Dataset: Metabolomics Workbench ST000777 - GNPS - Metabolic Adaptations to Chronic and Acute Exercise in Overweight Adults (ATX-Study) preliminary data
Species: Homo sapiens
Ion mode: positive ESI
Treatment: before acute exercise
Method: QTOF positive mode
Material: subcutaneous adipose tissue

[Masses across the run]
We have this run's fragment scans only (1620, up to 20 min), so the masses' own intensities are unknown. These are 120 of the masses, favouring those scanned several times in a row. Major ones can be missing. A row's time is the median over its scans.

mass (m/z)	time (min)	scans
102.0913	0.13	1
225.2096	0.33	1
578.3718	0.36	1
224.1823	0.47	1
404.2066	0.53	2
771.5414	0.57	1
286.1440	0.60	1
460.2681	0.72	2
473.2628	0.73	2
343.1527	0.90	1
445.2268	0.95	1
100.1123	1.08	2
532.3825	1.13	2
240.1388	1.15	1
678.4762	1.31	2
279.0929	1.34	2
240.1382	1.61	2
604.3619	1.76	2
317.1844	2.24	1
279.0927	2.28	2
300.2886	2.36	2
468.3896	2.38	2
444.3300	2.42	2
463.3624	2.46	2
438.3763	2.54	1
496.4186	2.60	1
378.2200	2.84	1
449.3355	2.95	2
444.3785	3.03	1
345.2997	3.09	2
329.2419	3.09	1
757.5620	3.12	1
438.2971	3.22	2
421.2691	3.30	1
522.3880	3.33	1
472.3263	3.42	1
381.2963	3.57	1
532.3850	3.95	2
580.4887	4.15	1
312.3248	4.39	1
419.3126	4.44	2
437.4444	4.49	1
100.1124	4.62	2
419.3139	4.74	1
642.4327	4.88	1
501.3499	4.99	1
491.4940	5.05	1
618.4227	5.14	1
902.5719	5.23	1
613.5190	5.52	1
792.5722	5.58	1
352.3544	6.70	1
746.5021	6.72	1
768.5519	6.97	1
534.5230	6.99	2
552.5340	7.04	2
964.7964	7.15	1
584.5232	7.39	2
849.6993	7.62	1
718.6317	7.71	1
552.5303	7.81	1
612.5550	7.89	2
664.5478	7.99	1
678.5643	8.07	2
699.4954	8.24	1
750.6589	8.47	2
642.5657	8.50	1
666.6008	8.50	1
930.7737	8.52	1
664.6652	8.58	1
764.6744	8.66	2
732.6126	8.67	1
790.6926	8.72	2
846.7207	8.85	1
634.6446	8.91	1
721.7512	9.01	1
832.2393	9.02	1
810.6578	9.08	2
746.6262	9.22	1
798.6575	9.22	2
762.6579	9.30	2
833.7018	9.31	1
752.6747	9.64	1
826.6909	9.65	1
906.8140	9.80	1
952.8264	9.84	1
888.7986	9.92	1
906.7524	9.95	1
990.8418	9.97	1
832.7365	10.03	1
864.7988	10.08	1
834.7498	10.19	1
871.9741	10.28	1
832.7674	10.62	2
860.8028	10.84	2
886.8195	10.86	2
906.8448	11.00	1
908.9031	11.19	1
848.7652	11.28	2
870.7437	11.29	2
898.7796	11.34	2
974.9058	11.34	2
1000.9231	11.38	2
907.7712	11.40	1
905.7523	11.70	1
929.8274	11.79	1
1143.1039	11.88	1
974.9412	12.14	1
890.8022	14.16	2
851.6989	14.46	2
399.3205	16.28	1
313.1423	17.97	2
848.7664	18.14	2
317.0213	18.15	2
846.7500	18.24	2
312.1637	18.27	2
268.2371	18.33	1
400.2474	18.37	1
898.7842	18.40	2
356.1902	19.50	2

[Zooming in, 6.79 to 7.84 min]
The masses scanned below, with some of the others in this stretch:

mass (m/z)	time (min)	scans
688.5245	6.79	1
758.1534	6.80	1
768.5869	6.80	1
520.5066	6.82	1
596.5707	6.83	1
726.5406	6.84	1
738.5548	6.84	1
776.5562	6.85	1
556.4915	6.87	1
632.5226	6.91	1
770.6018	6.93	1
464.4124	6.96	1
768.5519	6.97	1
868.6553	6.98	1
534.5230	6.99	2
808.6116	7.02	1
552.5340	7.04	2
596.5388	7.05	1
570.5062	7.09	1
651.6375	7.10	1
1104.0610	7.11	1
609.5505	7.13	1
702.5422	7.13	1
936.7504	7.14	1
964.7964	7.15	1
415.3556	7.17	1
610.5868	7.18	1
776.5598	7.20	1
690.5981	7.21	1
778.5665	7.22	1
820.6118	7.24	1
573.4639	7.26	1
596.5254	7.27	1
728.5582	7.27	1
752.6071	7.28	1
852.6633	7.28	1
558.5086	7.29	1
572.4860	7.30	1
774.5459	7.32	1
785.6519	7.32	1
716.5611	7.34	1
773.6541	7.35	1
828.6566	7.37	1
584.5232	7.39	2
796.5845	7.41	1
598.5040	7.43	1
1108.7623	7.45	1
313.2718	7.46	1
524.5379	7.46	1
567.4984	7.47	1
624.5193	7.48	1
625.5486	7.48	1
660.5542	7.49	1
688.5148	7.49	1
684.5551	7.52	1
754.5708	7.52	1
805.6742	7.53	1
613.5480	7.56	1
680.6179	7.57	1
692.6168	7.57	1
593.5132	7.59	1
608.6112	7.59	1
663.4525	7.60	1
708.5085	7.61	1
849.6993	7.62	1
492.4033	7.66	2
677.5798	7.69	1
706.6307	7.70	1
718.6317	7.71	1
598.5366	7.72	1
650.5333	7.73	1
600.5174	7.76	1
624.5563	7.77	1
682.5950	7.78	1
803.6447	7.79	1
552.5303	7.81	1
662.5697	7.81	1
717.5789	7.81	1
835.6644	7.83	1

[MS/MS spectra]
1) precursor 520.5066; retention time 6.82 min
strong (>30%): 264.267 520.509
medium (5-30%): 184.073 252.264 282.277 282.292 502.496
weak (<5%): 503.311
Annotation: Lipid: Cer 18:1;O2/16:0 (C34H67NO3, [M+H-H2O]+).

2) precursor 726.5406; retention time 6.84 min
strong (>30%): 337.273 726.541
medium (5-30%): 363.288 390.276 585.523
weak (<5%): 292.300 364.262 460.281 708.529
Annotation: [M+H]+ of PE O-36:4, C41H76NO7P. Confidence 0.99.

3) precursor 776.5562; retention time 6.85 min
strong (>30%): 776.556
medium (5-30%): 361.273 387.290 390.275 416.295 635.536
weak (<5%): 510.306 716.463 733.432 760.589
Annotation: Fragments: 387.290 C25H39O3+, 361.273 C23H37O3+. C45H79NO7P+; most likely C45H78NO7P as [M+H]+. No structure assigned. Confidence 0.96. Likely class: Glycerophospholipids.

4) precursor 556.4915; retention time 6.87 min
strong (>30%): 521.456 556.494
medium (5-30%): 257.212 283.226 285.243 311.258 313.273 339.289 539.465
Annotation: Level 3: DG 30:1 | C33H62O5 | [M+NH4]+. Sum composition; the individual chains are not resolved.

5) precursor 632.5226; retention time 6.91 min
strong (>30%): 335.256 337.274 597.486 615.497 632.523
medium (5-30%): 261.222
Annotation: Level 3: DG 18:2_18:3 | C39H66O5 | [M+NH4]+.

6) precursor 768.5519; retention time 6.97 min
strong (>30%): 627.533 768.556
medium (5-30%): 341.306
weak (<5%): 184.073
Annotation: The ion is C43H79NO8P+. Confidence 0.99. Likely class: Glycerophospholipids.

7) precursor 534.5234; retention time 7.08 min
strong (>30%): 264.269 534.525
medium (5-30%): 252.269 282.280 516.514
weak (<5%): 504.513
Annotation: The ion is C35H68NO2+. Confidence 1.00. Likely class: Sphingolipids.

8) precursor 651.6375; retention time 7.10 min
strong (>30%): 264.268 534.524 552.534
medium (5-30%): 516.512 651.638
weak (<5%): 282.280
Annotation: [M+NH4]+ of Cer 41:2;O2, C41H79NO3. Confidence 0.91.

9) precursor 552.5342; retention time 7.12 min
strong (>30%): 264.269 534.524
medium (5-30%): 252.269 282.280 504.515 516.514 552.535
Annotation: Cer 18:1;O2/17:0, C35H69NO3, [M+H]+; ceramide by its class-specific fragments.

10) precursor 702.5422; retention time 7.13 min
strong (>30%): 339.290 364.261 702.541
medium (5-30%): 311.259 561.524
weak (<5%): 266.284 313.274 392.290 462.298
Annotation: C39H77NO7P+; most likely C39H76NO7P as [M+H]+. No structure assigned. Confidence 1.00. Likely class: Glycerophospholipids.

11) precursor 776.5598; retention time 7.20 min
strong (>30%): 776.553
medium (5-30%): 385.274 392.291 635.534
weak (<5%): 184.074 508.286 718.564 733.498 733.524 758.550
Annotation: Precursor ion composition C45H79NO7P+; no structure assigned.

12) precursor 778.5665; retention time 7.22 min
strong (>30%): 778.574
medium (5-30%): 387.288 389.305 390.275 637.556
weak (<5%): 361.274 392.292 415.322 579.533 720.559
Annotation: The ion is C45H81NO7P+. Confidence 0.99. Likely class: Glycerophospholipids.

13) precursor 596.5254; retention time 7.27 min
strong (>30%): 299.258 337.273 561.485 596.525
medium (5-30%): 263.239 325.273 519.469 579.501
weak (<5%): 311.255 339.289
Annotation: Fragments are those of a diacylglycerol. Mass fits DG 15:0_18:2, C36H66O5, as [M+NH4]+.

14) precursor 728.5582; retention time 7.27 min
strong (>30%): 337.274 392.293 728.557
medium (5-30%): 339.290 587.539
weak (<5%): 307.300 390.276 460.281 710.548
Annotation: A weak lead: PE O-36:3, C41H78NO7P, [M+H]+. Confidence 0.52.

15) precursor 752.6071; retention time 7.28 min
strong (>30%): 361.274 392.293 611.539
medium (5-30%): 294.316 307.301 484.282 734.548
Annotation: Formula candidates: C41H88NO6P2+ 0.15.

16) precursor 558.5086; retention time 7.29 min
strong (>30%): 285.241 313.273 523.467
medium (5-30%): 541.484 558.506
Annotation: The ion is C33H68NO5+. Confidence 1.00. Likely class: Glycerolipids.

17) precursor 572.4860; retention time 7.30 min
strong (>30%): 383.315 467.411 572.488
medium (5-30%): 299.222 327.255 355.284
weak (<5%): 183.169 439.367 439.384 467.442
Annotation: triacylglycerol; TG 30:0; C33H62O6; [M+NH4]+.

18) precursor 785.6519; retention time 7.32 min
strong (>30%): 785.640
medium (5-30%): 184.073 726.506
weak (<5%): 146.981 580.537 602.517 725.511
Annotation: [M+H]+ of SM 40:2;O2, C45H89N2O6P. Confidence 0.98.

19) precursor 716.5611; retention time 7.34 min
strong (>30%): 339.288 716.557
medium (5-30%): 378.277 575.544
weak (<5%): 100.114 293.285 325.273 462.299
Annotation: Assigned ions: 575.544 C38H71O3+, 462.299 C23H45NO6P+, 339.288 C21H39O3+. C40H79NO7P+; most likely C40H78NO7P as [M+H]+. No structure assigned. Confidence 0.97. Likely class: Glycerophospholipids.

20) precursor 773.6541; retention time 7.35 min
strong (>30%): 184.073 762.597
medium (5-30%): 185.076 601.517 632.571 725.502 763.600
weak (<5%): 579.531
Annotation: [M+H]+ of SM 39:1;O2, C44H89N2O6P (rule-based lipid annotation).

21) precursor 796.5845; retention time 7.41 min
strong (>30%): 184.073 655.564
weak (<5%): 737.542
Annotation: The ion is C45H83NO8P+. Confidence 0.94. Likely class: Glycerophospholipids.

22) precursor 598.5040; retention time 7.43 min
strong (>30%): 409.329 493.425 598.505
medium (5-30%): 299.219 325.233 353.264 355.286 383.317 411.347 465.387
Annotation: triacylglycerol; TG 32:1; C35H64O6; [M+NH4]+. Sum composition; the individual chains are not resolved.

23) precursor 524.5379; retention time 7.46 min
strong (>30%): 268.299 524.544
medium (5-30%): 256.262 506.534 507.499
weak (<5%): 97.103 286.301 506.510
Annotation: Peaks explained: 268.299 C18H38N+, 256.262 C16H34NO+. C34H70NO2+; most likely C34H69NO2 as [M+H]+. No structure assigned. Confidence 0.96.

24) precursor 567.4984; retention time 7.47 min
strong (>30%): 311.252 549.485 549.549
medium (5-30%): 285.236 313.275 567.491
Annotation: C35H67O5+; most likely C35H66O5 as [M+H]+. No structure assigned. Confidence 0.97. Likely class: Glycerolipids.

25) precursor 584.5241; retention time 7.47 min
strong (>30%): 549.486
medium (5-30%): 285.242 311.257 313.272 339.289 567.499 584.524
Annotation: Elutes with scan 24, and together they fit one molecule, C35H66O5, as [M+H]+ there and [M+NH4]+ here. DG 32:1, C35H66O5, [M+NH4]+; diacylglycerol by its class-specific fragments.

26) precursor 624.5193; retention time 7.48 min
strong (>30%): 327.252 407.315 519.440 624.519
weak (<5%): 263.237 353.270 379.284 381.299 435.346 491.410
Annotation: Fragment formulas: 519.440 C33H59O4+, 407.315 C25H43O4+, 379.284 C23H39O4+, 353.270 C21H37O4+, 327.252 C19H35O4+, 263.237 C18H31O+. C37H70NO6+; most likely C37H66O6 as [M+NH4]+. No structure assigned. Confidence 0.91. Likely class: Glycerolipids.

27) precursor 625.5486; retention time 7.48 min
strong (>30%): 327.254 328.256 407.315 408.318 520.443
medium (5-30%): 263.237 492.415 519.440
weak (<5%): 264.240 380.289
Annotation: The ion is C37H73N2O5+. Another ion of the same compound would help confirm this.

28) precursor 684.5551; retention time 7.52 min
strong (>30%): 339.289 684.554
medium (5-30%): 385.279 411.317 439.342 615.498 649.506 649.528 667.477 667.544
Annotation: Tentative composition C43H74NO5+.

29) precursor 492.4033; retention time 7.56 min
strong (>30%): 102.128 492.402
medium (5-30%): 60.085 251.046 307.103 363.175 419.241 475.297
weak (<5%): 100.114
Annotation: Formula candidates: C30H54NO4+ 0.10. Fragments with one fitting formula: 102.128 C6H16N+.

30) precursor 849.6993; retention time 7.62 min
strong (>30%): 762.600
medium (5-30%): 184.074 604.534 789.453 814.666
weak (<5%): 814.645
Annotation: The ion is C47H98N2O8P+. Confidence 0.96.

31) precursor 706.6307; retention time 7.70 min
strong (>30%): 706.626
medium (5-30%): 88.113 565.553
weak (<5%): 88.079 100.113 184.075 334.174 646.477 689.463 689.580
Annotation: Formula candidates: C44H84NO5+ 0.44. Fragments with one fitting formula: 88.113 C5H14N+.

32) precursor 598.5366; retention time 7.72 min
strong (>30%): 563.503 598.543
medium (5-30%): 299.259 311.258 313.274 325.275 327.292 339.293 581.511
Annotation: C36H72NO5+; most likely C36H68O5 as [M+NH4]+. No structure assigned. Confidence 1.00. Likely class: Glycerolipids.

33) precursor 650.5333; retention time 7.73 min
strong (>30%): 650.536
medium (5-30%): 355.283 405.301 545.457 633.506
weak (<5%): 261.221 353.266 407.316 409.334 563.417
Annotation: Peaks explained: 633.506 C39H69O6+, 545.457 C35H61O4+, 407.316 C25H43O4+, 405.301 C25H41O4+, 355.283 C21H39O4+, 261.221 C18H29O+. C39H72NO6+; most likely C39H68O6 as [M+NH4]+. No structure assigned. Confidence 0.90. Likely class: Glycerolipids.

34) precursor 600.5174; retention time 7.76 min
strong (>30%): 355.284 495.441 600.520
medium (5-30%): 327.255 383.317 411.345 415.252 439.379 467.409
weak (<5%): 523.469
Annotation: Lipid: TG 32:0 (C35H66O6, [M+NH4]+).

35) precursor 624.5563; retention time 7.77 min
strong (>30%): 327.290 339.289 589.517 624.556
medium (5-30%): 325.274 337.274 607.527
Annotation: Assigned ions: 589.517 C38H69O4+, 339.289 C21H39O3+. [M+NH4]+ of DG 35:2, C38H70O5 (rule-based lipid annotation). Only the total of carbons and double bonds is known.

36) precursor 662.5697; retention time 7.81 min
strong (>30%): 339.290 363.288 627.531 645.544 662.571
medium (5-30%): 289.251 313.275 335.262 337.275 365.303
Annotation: DG 18:1_20:3, C41H72O5, [M+NH4]+; diacylglycerol by its class-specific fragments. Chain lengths come from the fragments; sn-positions and double-bond positions are open.

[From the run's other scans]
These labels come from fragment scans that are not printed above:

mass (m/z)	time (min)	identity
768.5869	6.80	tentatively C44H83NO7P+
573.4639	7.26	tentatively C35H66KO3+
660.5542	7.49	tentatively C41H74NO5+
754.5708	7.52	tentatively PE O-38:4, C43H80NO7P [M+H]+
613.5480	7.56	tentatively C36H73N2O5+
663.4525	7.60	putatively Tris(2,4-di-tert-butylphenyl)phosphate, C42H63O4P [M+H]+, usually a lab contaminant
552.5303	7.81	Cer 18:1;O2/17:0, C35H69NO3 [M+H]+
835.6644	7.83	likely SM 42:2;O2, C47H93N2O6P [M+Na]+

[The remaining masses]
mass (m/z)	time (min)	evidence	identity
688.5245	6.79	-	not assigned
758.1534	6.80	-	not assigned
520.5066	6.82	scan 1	Cer 18:1;O2/16:0, C34H67NO3 [M+H-H2O]+
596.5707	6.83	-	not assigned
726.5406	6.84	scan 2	PE O-36:4, C41H76NO7P [M+H]+
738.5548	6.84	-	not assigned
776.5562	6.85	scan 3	probably C45H78NO7P [M+H]+
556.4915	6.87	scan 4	DG 30:1, C33H62O5 [M+NH4]+
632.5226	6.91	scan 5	DG 18:2_18:3, C39H66O5 [M+NH4]+
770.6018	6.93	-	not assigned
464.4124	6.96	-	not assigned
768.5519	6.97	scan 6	C43H79NO8P+
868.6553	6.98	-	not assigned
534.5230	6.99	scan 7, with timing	probably [M+H-H2O]+ of the molecule that gives 552.5340 (Cer 18:1;O2/17:0)
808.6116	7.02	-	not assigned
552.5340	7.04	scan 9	Cer 18:1;O2/17:0, C35H69NO3 [M+H]+
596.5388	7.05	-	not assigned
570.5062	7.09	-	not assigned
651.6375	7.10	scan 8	Cer 41:2;O2, C41H79NO3 [M+NH4]+
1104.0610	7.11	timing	probably [2M+H]+ of the molecule that gives 552.5340 (Cer 18:1;O2/17:0)
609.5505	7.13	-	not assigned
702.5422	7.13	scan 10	probably C39H76NO7P [M+H]+
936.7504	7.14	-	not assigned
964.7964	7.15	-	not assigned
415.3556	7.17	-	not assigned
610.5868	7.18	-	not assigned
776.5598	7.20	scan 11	C45H79NO7P+
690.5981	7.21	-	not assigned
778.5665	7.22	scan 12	C45H81NO7P+
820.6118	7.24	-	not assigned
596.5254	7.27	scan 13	DG 15:0_18:2, C36H66O5 [M+NH4]+
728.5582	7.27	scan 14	tentatively PE O-36:3, C41H78NO7P [M+H]+
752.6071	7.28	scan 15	not assigned
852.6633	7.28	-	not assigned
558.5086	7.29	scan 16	C33H68NO5+
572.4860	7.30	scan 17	TG 30:0, C33H62O6 [M+NH4]+
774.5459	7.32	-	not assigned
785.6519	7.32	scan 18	SM 40:2;O2, C45H89N2O6P [M+H]+
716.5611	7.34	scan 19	probably C40H78NO7P [M+H]+
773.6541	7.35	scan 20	SM 39:1;O2, C44H89N2O6P [M+H]+
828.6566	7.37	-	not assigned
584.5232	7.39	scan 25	DG 32:1, C35H66O5 [M+NH4]+
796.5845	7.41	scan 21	C45H83NO8P+
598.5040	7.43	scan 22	TG 32:1, C35H64O6 [M+NH4]+
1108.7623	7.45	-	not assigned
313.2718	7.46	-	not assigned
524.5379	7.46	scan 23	probably C34H69NO2 [M+H]+
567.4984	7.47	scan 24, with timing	probably [M+H]+ of the molecule that gives 584.5232 (DG 32:1)
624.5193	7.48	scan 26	probably C37H66O6 [M+NH4]+
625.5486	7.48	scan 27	probably C37H73N2O5+
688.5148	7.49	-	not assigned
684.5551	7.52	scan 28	tentatively C43H74NO5+
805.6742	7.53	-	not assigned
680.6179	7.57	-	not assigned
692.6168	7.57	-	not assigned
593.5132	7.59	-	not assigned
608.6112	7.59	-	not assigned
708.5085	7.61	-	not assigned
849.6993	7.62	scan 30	C47H98N2O8P+
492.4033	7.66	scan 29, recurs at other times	not assigned (perhaps background, or a peak's tail)
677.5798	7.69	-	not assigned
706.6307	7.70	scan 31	not assigned
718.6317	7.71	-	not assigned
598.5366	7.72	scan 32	probably C36H68O5 [M+NH4]+
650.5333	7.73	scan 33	probably C39H68O6 [M+NH4]+
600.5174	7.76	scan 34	TG 32:0, C35H66O6 [M+NH4]+
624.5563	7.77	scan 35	DG 35:2, C38H70O5 [M+NH4]+
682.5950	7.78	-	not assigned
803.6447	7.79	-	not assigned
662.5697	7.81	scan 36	DG 18:1_20:3, C41H72O5 [M+NH4]+
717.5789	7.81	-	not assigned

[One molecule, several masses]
- At 7.04 min, 3 masses probably come from one molecule, Cer 18:1;O2/17:0 (C35H69NO3): 552.5340 [M+H]+, 534.5230 [M+H-H2O]+ and 1104.0610 [2M+H]+.
- At 7.39 min, 2 masses probably come from one molecule, DG 32:1 (C35H66O5): 584.5232 [M+NH4]+ and 567.4984 [M+H]+.